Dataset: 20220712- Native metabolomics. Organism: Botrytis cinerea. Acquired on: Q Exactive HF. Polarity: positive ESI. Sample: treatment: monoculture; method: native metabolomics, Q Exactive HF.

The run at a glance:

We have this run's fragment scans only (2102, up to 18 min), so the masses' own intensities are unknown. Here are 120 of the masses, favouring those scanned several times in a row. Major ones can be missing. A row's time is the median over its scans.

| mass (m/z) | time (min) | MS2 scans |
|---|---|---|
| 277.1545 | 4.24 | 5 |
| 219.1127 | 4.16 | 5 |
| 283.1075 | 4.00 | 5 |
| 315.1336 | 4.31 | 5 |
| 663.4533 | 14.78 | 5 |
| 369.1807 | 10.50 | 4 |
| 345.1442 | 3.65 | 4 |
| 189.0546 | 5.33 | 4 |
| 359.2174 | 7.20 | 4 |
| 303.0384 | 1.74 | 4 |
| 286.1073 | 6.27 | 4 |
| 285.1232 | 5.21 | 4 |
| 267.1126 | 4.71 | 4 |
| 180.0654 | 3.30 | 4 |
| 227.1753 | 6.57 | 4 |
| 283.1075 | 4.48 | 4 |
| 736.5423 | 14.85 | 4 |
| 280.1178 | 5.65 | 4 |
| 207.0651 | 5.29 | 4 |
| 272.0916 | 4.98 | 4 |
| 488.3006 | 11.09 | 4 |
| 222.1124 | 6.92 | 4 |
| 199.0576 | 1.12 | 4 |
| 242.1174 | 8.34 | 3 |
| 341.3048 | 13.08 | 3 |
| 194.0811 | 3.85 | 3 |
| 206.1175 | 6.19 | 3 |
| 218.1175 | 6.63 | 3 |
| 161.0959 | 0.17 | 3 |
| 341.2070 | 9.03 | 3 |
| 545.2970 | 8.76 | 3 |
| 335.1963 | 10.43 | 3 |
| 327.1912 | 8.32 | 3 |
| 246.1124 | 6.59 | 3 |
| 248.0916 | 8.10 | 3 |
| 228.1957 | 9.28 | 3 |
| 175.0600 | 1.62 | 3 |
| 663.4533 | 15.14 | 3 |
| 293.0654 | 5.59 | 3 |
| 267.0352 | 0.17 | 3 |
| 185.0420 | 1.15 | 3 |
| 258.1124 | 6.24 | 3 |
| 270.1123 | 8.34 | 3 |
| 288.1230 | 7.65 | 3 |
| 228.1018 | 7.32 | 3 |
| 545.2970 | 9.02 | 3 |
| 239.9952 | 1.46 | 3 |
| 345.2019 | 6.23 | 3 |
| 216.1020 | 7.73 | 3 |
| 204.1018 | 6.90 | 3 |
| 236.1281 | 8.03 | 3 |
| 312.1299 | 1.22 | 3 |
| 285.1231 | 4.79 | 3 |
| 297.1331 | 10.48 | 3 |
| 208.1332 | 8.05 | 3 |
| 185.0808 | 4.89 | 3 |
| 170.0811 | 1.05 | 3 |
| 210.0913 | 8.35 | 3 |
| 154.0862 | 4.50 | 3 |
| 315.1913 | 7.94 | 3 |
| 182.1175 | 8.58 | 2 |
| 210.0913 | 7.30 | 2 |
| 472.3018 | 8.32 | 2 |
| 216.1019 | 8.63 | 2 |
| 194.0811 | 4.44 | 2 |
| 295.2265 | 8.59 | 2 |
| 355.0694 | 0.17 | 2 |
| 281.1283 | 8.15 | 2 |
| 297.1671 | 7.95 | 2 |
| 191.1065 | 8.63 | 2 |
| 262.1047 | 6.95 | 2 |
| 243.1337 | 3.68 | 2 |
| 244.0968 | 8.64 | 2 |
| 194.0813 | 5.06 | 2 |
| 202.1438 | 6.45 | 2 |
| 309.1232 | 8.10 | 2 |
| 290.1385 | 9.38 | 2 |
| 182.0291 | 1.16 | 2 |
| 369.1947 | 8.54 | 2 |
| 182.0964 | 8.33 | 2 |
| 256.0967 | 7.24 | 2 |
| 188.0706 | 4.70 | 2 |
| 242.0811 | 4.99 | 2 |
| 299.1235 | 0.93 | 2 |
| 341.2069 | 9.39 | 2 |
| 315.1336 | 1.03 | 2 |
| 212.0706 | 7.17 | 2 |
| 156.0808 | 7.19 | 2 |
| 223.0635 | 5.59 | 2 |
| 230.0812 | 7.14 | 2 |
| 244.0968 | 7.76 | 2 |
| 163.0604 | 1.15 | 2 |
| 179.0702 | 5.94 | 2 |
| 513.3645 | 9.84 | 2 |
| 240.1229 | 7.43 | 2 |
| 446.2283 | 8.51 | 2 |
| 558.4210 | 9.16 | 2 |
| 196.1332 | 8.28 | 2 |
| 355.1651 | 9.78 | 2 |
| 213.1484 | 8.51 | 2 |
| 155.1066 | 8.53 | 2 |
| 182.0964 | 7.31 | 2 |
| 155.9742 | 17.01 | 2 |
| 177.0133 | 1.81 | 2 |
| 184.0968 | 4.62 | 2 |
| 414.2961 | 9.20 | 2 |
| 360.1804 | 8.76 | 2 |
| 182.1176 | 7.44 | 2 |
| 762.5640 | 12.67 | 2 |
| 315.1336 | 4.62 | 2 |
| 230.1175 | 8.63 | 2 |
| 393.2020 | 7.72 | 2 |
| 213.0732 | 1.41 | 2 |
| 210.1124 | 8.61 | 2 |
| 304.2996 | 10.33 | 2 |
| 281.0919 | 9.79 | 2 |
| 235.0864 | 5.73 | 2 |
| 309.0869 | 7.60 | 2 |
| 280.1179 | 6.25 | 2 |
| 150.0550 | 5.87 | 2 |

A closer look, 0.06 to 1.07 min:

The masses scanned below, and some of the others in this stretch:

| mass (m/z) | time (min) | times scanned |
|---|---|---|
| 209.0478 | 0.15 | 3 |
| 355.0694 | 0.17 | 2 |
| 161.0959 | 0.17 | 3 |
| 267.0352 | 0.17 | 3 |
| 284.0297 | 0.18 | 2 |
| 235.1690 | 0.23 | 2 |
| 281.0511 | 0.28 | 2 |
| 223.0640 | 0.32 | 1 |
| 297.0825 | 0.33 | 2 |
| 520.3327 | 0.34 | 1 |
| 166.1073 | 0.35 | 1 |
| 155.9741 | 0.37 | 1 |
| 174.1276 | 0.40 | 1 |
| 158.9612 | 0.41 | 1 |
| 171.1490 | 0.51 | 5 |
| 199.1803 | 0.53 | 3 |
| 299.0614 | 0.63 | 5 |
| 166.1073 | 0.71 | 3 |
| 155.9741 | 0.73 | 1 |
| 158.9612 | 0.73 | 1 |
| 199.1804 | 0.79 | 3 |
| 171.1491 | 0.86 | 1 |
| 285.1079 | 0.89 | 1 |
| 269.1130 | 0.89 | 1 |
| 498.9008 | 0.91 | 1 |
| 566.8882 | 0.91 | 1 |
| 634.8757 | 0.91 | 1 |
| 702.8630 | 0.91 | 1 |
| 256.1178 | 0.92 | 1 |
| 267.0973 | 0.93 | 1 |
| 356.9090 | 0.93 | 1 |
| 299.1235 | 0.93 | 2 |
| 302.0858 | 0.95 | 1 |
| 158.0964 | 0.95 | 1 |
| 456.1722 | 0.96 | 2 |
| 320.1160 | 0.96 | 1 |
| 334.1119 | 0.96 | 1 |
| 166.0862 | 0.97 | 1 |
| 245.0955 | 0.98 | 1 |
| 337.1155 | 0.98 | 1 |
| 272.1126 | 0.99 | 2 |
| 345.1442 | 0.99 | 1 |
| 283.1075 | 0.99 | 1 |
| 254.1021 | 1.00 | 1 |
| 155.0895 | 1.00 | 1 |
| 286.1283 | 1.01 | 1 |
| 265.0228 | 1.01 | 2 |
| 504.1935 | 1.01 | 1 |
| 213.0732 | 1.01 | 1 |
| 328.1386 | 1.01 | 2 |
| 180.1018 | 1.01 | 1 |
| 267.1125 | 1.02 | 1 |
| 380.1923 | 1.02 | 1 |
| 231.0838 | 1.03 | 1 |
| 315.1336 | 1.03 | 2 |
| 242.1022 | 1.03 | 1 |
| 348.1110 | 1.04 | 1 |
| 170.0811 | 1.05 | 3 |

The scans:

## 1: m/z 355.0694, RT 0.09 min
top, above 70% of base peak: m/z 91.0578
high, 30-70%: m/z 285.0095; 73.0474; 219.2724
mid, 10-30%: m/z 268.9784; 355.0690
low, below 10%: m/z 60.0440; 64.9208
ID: Likely siloxane background ion. Confidence 0.95.

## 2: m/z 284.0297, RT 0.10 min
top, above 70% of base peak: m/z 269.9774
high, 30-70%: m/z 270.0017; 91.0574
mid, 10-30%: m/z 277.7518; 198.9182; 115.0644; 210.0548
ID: Likely inorganic or metal-containing ion. This scan alone may not settle the call. Confidence 0.78.

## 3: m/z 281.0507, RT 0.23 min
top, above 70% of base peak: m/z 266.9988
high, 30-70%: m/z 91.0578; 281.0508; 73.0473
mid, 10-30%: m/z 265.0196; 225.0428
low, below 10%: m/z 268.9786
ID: Likely siloxane background ion. Confidence 0.95.

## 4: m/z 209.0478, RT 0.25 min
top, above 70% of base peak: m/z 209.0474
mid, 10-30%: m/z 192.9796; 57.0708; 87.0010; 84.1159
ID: Likely siloxane background ion. This scan alone may not settle the call. Confidence 0.93.

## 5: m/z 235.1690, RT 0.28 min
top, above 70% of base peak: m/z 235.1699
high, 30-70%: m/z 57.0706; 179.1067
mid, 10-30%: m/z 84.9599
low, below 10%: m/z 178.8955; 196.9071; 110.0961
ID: [M+H]+ of C15H22O2, probably 3,5-Ditert-butyl-4-hydroxybenzaldehyde, CC(C)(C)c1cc(C=O)cc(C(C)(C)C)c1O. Confidence 0.75.
Annotated peaks:
- 235.1699 = C15H23O2+ precursor
- 179.1067 = C11H15O2+ from *c1cc(C=O)cc(C(C)(C)C)c1O
- 57.0706 = C4H9+ from *C(C)(C)C
Structure candidates for C15H22O2 [M+H]+, most likely first:
- 3,5-Ditert-butyl-4-hydroxybenzaldehyde, CC(C)(C)c1cc(C=O)cc(C(C)(C)C)c1O: 0.75
- 3,5-Di-tert-butylsalicylaldehyde, CC(C)(C)c1cc(C=O)c(O)c(C(C)(C)C)c1: 0.11
- none of these: 0.14

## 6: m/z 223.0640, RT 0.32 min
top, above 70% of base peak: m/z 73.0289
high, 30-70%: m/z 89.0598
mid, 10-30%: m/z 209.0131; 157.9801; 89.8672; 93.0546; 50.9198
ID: Low-mass fragments fit 93.0546 C3H9O3+, 89.0598 C4H9O2+, 73.0289 C3H5O2+. Commonly read as 89.0598 (polyethylene glycol unit), though other structures fit.

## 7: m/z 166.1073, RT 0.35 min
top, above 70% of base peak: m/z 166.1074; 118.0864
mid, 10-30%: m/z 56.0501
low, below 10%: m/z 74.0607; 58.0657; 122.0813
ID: Tentatively 2-hydroxy-N,N-bis(2-hydroxyethyl)ethanamine oxide, [O-][N+](CCO)(CCO)CCO (C6H15NO4, [M+H]+). Confidence 0.63. Likely class: Organonitrogen compounds.
Annotated peaks:
- 166.1074 = C6H16NO4+ precursor
- 122.0813 = C4H12NO3+
- 118.0864 = C5H12NO2+
- 74.0607 = C3H8NO+
- 58.0657 = C3H8N+
- 56.0501 = C3H6N+
Structure candidates for C6H15NO4 [M+H]+, most likely first:
- 2-hydroxy-N,N-bis(2-hydroxyethyl)ethanamine oxide, [O-][N+](CCO)(CCO)CCO: 0.63
- none of these: 0.37

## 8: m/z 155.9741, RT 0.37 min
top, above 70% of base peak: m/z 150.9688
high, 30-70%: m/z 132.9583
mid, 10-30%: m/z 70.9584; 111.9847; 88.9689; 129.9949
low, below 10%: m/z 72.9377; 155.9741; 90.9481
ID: Likely inorganic or metal-containing ion. Confidence 0.80.

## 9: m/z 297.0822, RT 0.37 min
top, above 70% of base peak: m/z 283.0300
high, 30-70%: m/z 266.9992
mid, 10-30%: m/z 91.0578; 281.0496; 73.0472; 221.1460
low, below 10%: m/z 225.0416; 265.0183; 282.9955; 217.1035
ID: Reads as iron adduct ion (FeC10H25O4S+). Confidence 0.68.

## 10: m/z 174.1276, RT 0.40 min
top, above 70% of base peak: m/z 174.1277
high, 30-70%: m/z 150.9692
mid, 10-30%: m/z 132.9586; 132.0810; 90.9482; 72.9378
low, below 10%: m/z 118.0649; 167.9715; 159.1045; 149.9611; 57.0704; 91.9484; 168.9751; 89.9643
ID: Ion formula C12H16N+; adduct and structure open.

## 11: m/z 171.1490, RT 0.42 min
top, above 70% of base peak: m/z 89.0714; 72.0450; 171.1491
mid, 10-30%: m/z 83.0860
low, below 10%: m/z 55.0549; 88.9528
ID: C9H19N2O+; most likely C9H18N2O as [M+H]+. No structure assigned. Confidence 0.90.
Annotated peaks:
- 171.1491 = C9H19N2O+ precursor
- 89.0714 = C3H9N2O+
- 83.0860 = C6H11+
- 72.0450 = C3H6NO+
- 55.0549 = C4H7+
Structure candidates for C9H18N2O [M+H]+, most likely first:
- 3-Cyclohexyl-1,1-dimethylurea, CN(C)C(=O)NC1CCCCC1: 0.28
- none of these: 0.72

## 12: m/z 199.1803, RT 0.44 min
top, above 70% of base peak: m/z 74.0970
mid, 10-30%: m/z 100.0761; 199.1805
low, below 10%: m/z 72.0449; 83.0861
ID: C11H23N2O+; most likely C11H22N2O as [M+H]+. No structure assigned. Confidence 0.96. Likely class: Organic carbonic acids and derivatives.
Annotated peaks:
- 199.1805 = C11H23N2O+ precursor
- 100.0761 = C5H10NO+
- 83.0861 = C6H11+
- 74.0970 = C4H12N+
- 72.0449 = C3H6NO+
Structure candidates for C11H22N2O [M+H]+, most likely first:
- 3-cyclohexyl-1,1-diethylurea, CCN(CC)C(=O)NC1CCCCC1: 0.20
- none of these: 0.80

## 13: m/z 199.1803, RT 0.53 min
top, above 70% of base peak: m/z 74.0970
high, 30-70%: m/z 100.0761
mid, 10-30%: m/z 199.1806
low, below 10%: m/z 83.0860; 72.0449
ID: C11H23N2O+; most likely C11H22N2O as [M+H]+. No structure assigned. Confidence 0.96. Likely class: Organic carbonic acids and derivatives.
Annotated peaks:
- 199.1806 = C11H23N2O+ precursor
- 100.0761 = C5H10NO+
- 83.0860 = C6H11+
- 74.0970 = C4H12N+
- 72.0449 = C3H6NO+
Structure candidates for C11H22N2O [M+H]+, most likely first:
- 3-cyclohexyl-1,1-diethylurea, CCN(CC)C(=O)NC1CCCCC1: 0.20
- none of these: 0.80

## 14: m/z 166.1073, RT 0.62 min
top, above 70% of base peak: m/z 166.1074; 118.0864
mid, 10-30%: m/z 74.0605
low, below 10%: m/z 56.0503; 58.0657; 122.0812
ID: Ion formula C6H16NO4+; adduct and structure open. Confidence 1.00. Likely class: Organonitrogen compounds.
Annotated peaks:
- 166.1074 = C6H16NO4+ precursor
- 122.0812 = C4H12NO3+
- 118.0864 = C5H12NO2+
- 74.0605 = C3H8NO+
- 58.0657 = C3H8N+
- 56.0503 = C3H6N+

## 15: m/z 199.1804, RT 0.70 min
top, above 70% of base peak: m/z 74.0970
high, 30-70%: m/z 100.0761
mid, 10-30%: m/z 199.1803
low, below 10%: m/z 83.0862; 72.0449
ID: C11H23N2O+; most likely C11H22N2O as [M+H]+. No structure assigned. Confidence 0.96. Likely class: Organic carbonic acids and derivatives.
Annotated peaks:
- 199.1803 = C11H23N2O+ precursor
- 100.0761 = C5H10NO+
- 83.0862 = C6H11+
- 74.0970 = C4H12N+
- 72.0449 = C3H6NO+
Structure candidates for C11H22N2O [M+H]+, most likely first:
- 3-cyclohexyl-1,1-diethylurea, CCN(CC)C(=O)NC1CCCCC1: 0.20
- none of these: 0.80

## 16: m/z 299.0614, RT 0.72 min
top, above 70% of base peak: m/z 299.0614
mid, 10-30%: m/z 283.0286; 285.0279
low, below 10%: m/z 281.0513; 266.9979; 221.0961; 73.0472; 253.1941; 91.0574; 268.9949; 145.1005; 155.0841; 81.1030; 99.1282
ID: Likely metal adduct ion. Confidence 0.52.

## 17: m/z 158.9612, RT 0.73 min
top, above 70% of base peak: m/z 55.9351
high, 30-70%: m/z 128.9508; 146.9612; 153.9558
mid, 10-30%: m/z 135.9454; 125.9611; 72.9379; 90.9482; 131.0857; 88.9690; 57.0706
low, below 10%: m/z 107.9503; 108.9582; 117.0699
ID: Likely inorganic or metal-containing ion. Confidence 0.80.

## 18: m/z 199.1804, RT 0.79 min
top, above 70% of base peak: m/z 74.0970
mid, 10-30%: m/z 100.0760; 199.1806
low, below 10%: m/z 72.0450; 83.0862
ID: C11H23N2O+; most likely C11H22N2O as [M+H]+. No structure assigned. Confidence 0.96. Likely class: Organic carbonic acids and derivatives.
Annotated peaks:
- 199.1806 = C11H23N2O+ precursor
- 100.0760 = C5H10NO+
- 83.0862 = C6H11+
- 74.0970 = C4H12N+
- 72.0450 = C3H6NO+
Structure candidates for C11H22N2O [M+H]+, most likely first:
- 3-cyclohexyl-1,1-diethylurea, CCN(CC)C(=O)NC1CCCCC1: 0.20
- none of these: 0.80

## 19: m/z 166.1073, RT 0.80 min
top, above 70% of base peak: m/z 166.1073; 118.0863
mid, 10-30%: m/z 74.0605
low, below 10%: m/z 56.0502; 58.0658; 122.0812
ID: Ion formula C6H16NO4+; adduct and structure open. Confidence 1.00. Likely class: Organonitrogen compounds.
Annotated peaks:
- 166.1073 = C6H16NO4+ precursor
- 122.0812 = C4H12NO3+
- 118.0863 = C5H12NO2+
- 74.0605 = C3H8NO+
- 58.0658 = C3H8N+
- 56.0502 = C3H6N+

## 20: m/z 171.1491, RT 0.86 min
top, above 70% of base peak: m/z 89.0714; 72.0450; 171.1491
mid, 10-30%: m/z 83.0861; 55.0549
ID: C9H19N2O+; most likely C9H18N2O as [M+H]+. No structure assigned. Confidence 0.90.
Annotated peaks:
- 171.1491 = C9H19N2O+ precursor
- 89.0714 = C3H9N2O+
- 83.0861 = C6H11+
- 72.0450 = C3H6NO+
- 55.0549 = C4H7+
Structure candidates for C9H18N2O [M+H]+, most likely first:
- 3-Cyclohexyl-1,1-dimethylurea, CN(C)C(=O)NC1CCCCC1: 0.28
- none of these: 0.72

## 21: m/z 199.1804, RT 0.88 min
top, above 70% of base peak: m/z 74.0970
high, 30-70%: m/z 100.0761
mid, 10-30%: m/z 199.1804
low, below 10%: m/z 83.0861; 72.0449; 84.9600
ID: C11H23N2O+; most likely C11H22N2O as [M+H]+. No structure assigned. Confidence 0.96. Likely class: Organic carbonic acids and derivatives.
Annotated peaks:
- 199.1804 = C11H23N2O+ precursor
- 100.0761 = C5H10NO+
- 83.0861 = C6H11+
- 74.0970 = C4H12N+
- 72.0449 = C3H6NO+
Structure candidates for C11H22N2O [M+H]+, most likely first:
- 3-cyclohexyl-1,1-diethylurea, CCN(CC)C(=O)NC1CCCCC1: 0.20
- none of these: 0.80

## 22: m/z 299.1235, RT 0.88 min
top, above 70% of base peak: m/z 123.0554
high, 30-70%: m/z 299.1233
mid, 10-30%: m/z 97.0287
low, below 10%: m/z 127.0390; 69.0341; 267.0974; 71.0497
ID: C13H19N2O6+; most likely C13H19N2O6 as [M]+. No structure assigned. Confidence 0.75. Likely class: Organooxygen compounds.
Annotated peaks:
- 299.1233 = C13H19N2O6+ precursor
- 267.0974 = C12H15N2O5+
- 127.0390 = C6H7O3+
- 123.0554 = C6H7N2O+
- 97.0287 = C5H5O2+
- 71.0497 = C4H7O+
- 69.0341 = C4H5O+
Structure candidates for C13H19N2O6 [M]+, most likely first:
- COC1OC(C[n+]2cccc(C(N)=O)c2)C(O)C(O)C1O (in silico): 0.16
- COC1OC(CO)C(O)C(O)C1[n+]1cccc(C(N)=O)c1 (in silico): 0.04
- none of these: 0.80

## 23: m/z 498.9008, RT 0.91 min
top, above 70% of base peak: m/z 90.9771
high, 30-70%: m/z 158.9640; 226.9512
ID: Likely salt cluster ion. Confidence 0.96.

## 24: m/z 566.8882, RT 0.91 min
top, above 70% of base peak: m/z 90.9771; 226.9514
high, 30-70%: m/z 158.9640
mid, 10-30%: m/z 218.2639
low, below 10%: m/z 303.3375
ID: Likely salt cluster ion. Confidence 0.80.

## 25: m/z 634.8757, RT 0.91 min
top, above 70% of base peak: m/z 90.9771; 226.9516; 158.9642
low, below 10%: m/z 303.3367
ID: Likely salt cluster ion. Confidence 0.80.

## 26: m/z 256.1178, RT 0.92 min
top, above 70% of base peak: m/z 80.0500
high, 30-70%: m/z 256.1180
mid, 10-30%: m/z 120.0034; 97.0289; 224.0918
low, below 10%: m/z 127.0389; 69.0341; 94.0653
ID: Ion formula probably C12H18NO5+. Confidence 0.70.
Annotated peaks:
- 256.1180 = C12H18NO5+ precursor
- 224.0918 = C11H14NO4+
- 127.0389 = C6H7O3+
- 97.0289 = C5H5O2+
- 94.0653 = C6H8N+
- 80.0500 = C5H6N+
- 69.0341 = C4H5O+
Structure candidates for C12H17NO5 [M+H]+, most likely first:
- COC(=O)C(=CC=CN1CCOCC1)C(=O)OC: 0.12
- none of these: 0.88

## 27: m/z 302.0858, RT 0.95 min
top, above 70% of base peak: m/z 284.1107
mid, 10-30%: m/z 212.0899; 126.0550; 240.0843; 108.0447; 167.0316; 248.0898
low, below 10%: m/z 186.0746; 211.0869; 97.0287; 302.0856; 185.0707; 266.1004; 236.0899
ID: Precursor loses C6H8O6 to 126.0550. Low-mass fragments fit 126.0550 C6H8NO2+, 108.0447 C6H6NO+, 97.0287 C5H5O2+.

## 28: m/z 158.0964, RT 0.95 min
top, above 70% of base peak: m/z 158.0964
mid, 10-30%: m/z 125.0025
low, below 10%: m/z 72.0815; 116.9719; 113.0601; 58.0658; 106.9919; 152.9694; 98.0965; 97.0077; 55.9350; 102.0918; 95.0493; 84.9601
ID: Ion formula probably C11H12N+. The call may need more than this one scan.

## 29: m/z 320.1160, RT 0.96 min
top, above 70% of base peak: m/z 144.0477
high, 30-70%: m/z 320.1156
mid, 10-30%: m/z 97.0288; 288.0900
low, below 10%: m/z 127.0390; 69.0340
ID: Precursor loses CH4O to 288.0900. Tentative formulas, best first: C13H22NO6S+, score 0.90. The first would be C13H21NO6S as [M+H]+. Under C13H22NO6S+: assigned ions: 288.0900 C12H18NO5S+, 144.0477 C6H10NOS+, 127.0390 C6H7O3+, 97.0288 C5H5O2+, 69.0340 C4H5O+.

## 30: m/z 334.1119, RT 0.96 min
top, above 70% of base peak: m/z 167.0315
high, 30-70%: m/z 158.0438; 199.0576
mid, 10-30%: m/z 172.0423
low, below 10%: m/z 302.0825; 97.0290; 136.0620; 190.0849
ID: No annotation.

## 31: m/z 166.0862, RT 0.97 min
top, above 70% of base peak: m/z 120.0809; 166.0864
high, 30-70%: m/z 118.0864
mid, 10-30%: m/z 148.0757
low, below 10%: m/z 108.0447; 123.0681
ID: [M+H]+ of C9H11NO2, probably Phenylalanine, NC(Cc1ccccc1)C(=O)O. Confidence 0.73.
Annotated peaks:
- 166.0864 = C9H12NO2+ precursor
- 148.0757 = C9H10NO+
- 120.0809 = C8H10N+ phenylalanine immonium
- 108.0447 = C6H6NO+
Structure candidates for C9H11NO2 [M+H]+, most likely first:
- Phenylalanine, NC(Cc1ccccc1)C(=O)O: 0.73
- none of these: 0.27

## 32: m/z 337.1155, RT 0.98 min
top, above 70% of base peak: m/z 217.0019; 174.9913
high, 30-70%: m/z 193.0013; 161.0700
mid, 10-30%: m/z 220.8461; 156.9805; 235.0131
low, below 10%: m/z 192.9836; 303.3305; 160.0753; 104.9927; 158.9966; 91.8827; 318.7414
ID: Ion formula C17H18N2NaO4+; adduct and structure open. Another ion of the same compound would help confirm this. Some main peaks are unassigned, so the spectrum may be mixed.

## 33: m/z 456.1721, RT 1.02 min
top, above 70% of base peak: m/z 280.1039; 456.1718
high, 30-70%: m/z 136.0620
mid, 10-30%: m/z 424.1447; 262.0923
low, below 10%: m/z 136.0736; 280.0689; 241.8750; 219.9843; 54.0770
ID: Low-mass fragments fit 136.0620 C5H6N5+. Commonly read as 136.0620 (protonated adenine), though other structures fit. Tentative formulas, best first: C18H26N5O9+, score 0.18.

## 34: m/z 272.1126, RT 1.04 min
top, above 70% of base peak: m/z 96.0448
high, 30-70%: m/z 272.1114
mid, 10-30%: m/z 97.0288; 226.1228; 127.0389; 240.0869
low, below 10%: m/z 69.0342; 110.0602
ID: Ion formula C12H18NO6+; adduct and structure open. Confidence 0.99. Likely class: Organooxygen compounds.
Annotated peaks:
- 272.1114 = C12H18NO6+ precursor
- 240.0869 = C11H14NO5+
- 127.0389 = C6H7O3+
- 110.0602 = C6H8NO+
- 97.0288 = C5H5O2+
- 96.0448 = C5H6NO+
- 69.0342 = C4H5O+
Structure candidates, most likely first:
- COC1OC(C[n+]2cccc(O)c2)C(O)C(O)C1O as [M]+ (in silico): 0.12
- COC1OC(CO)C(O)C(O)C1n1ccc(=O)cc1 as [M+H]+: 0.09
- 6-(hydroxymethyl)-2-methoxy-5-pyridin-2-yloxyoxane-3,4-diol, COC1OC(CO)C(Oc2ccccn2)C(O)C1O as [M+H]+: 0.04
- none of these: 0.75

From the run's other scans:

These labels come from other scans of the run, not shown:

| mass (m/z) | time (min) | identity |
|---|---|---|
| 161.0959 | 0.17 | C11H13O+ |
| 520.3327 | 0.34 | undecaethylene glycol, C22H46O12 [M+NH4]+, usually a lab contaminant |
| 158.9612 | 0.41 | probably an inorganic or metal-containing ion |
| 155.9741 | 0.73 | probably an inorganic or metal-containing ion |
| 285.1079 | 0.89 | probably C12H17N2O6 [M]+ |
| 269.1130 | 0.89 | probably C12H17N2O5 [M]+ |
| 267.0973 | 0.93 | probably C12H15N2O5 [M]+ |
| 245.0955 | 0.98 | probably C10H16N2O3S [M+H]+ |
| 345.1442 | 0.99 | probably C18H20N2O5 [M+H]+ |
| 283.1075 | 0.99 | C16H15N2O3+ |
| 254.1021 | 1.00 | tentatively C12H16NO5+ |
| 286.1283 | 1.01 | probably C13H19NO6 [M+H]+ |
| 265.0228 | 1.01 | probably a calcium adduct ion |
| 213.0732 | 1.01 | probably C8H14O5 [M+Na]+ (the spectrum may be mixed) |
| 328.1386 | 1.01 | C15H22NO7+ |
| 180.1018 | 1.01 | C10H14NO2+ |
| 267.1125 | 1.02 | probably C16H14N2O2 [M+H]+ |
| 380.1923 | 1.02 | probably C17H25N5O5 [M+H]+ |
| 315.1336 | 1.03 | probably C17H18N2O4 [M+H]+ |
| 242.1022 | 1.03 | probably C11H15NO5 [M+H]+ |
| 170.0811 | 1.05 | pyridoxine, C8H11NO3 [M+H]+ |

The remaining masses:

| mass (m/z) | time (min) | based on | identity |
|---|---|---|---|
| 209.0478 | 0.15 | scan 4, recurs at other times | probably a siloxane background ion (perhaps background, or a peak's tail) |
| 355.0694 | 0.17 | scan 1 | probably a siloxane background ion |
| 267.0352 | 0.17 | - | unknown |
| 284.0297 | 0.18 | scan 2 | probably an inorganic or metal-containing ion |
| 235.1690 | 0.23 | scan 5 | likely 3,5-Ditert-butyl-4-hydroxybenzaldehyde, C15H22O2 [M+H]+, usually a lab contaminant |
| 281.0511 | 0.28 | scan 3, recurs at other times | probably a siloxane background ion (perhaps background, or a peak's tail) |
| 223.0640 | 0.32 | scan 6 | unknown |
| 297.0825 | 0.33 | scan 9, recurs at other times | probably an iron adduct ion (perhaps background, or a peak's tail) |
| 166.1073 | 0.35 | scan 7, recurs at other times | tentatively 2-hydroxy-N,N-bis(2-hydroxyethyl)ethanamine oxide, C6H15NO4 [M+H]+, usually a lab contaminant (perhaps background, or a peak's tail) |
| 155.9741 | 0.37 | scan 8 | probably an inorganic or metal-containing ion |
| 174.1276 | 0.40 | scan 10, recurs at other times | probably C12H16N+ (perhaps background, or a peak's tail) |
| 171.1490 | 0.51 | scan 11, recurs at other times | probably C9H18N2O [M+H]+ (perhaps background, or a peak's tail) |
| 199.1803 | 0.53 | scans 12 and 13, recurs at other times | probably C11H22N2O [M+H]+ (perhaps background, or a peak's tail) |
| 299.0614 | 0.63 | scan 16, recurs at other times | probably a metal adduct ion (perhaps background, or a peak's tail) |
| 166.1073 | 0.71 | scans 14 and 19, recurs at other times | C6H16NO4+ (perhaps background, or a peak's tail) |
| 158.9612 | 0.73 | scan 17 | probably an inorganic or metal-containing ion |
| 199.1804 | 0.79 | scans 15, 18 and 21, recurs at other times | probably C11H22N2O [M+H]+ (perhaps background, or a peak's tail) |
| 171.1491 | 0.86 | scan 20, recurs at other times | probably C9H18N2O [M+H]+ (perhaps background, or a peak's tail) |
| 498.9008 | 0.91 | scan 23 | probably a salt cluster ion |
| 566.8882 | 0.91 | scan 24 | probably a salt cluster ion |
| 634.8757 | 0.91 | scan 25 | probably a salt cluster ion |
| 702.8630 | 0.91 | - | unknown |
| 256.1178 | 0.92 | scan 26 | tentatively C12H18NO5+ |
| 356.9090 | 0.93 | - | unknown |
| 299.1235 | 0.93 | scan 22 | probably C13H19N2O6 [M]+ |
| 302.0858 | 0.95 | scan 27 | unknown |
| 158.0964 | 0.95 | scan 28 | tentatively C11H12N+ |
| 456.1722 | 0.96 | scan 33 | unknown |
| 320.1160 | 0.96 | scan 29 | unknown |
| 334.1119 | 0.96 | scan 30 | unknown |
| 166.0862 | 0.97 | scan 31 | likely Phenylalanine, C9H11NO2 [M+H]+ |
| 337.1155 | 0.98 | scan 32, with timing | probably [M+Na]+ of the molecule that gives 315.1336 (C17H18N2O4) |
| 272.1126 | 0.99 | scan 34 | C12H18NO6+ |
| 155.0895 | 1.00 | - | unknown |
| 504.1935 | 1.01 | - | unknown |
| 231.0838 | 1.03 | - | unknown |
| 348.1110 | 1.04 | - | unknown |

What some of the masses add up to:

- At 1.03 min, 2 masses probably come from one molecule, C17H18N2O4: 315.1336 [M+H]+ and 337.1155 [M+Na]+.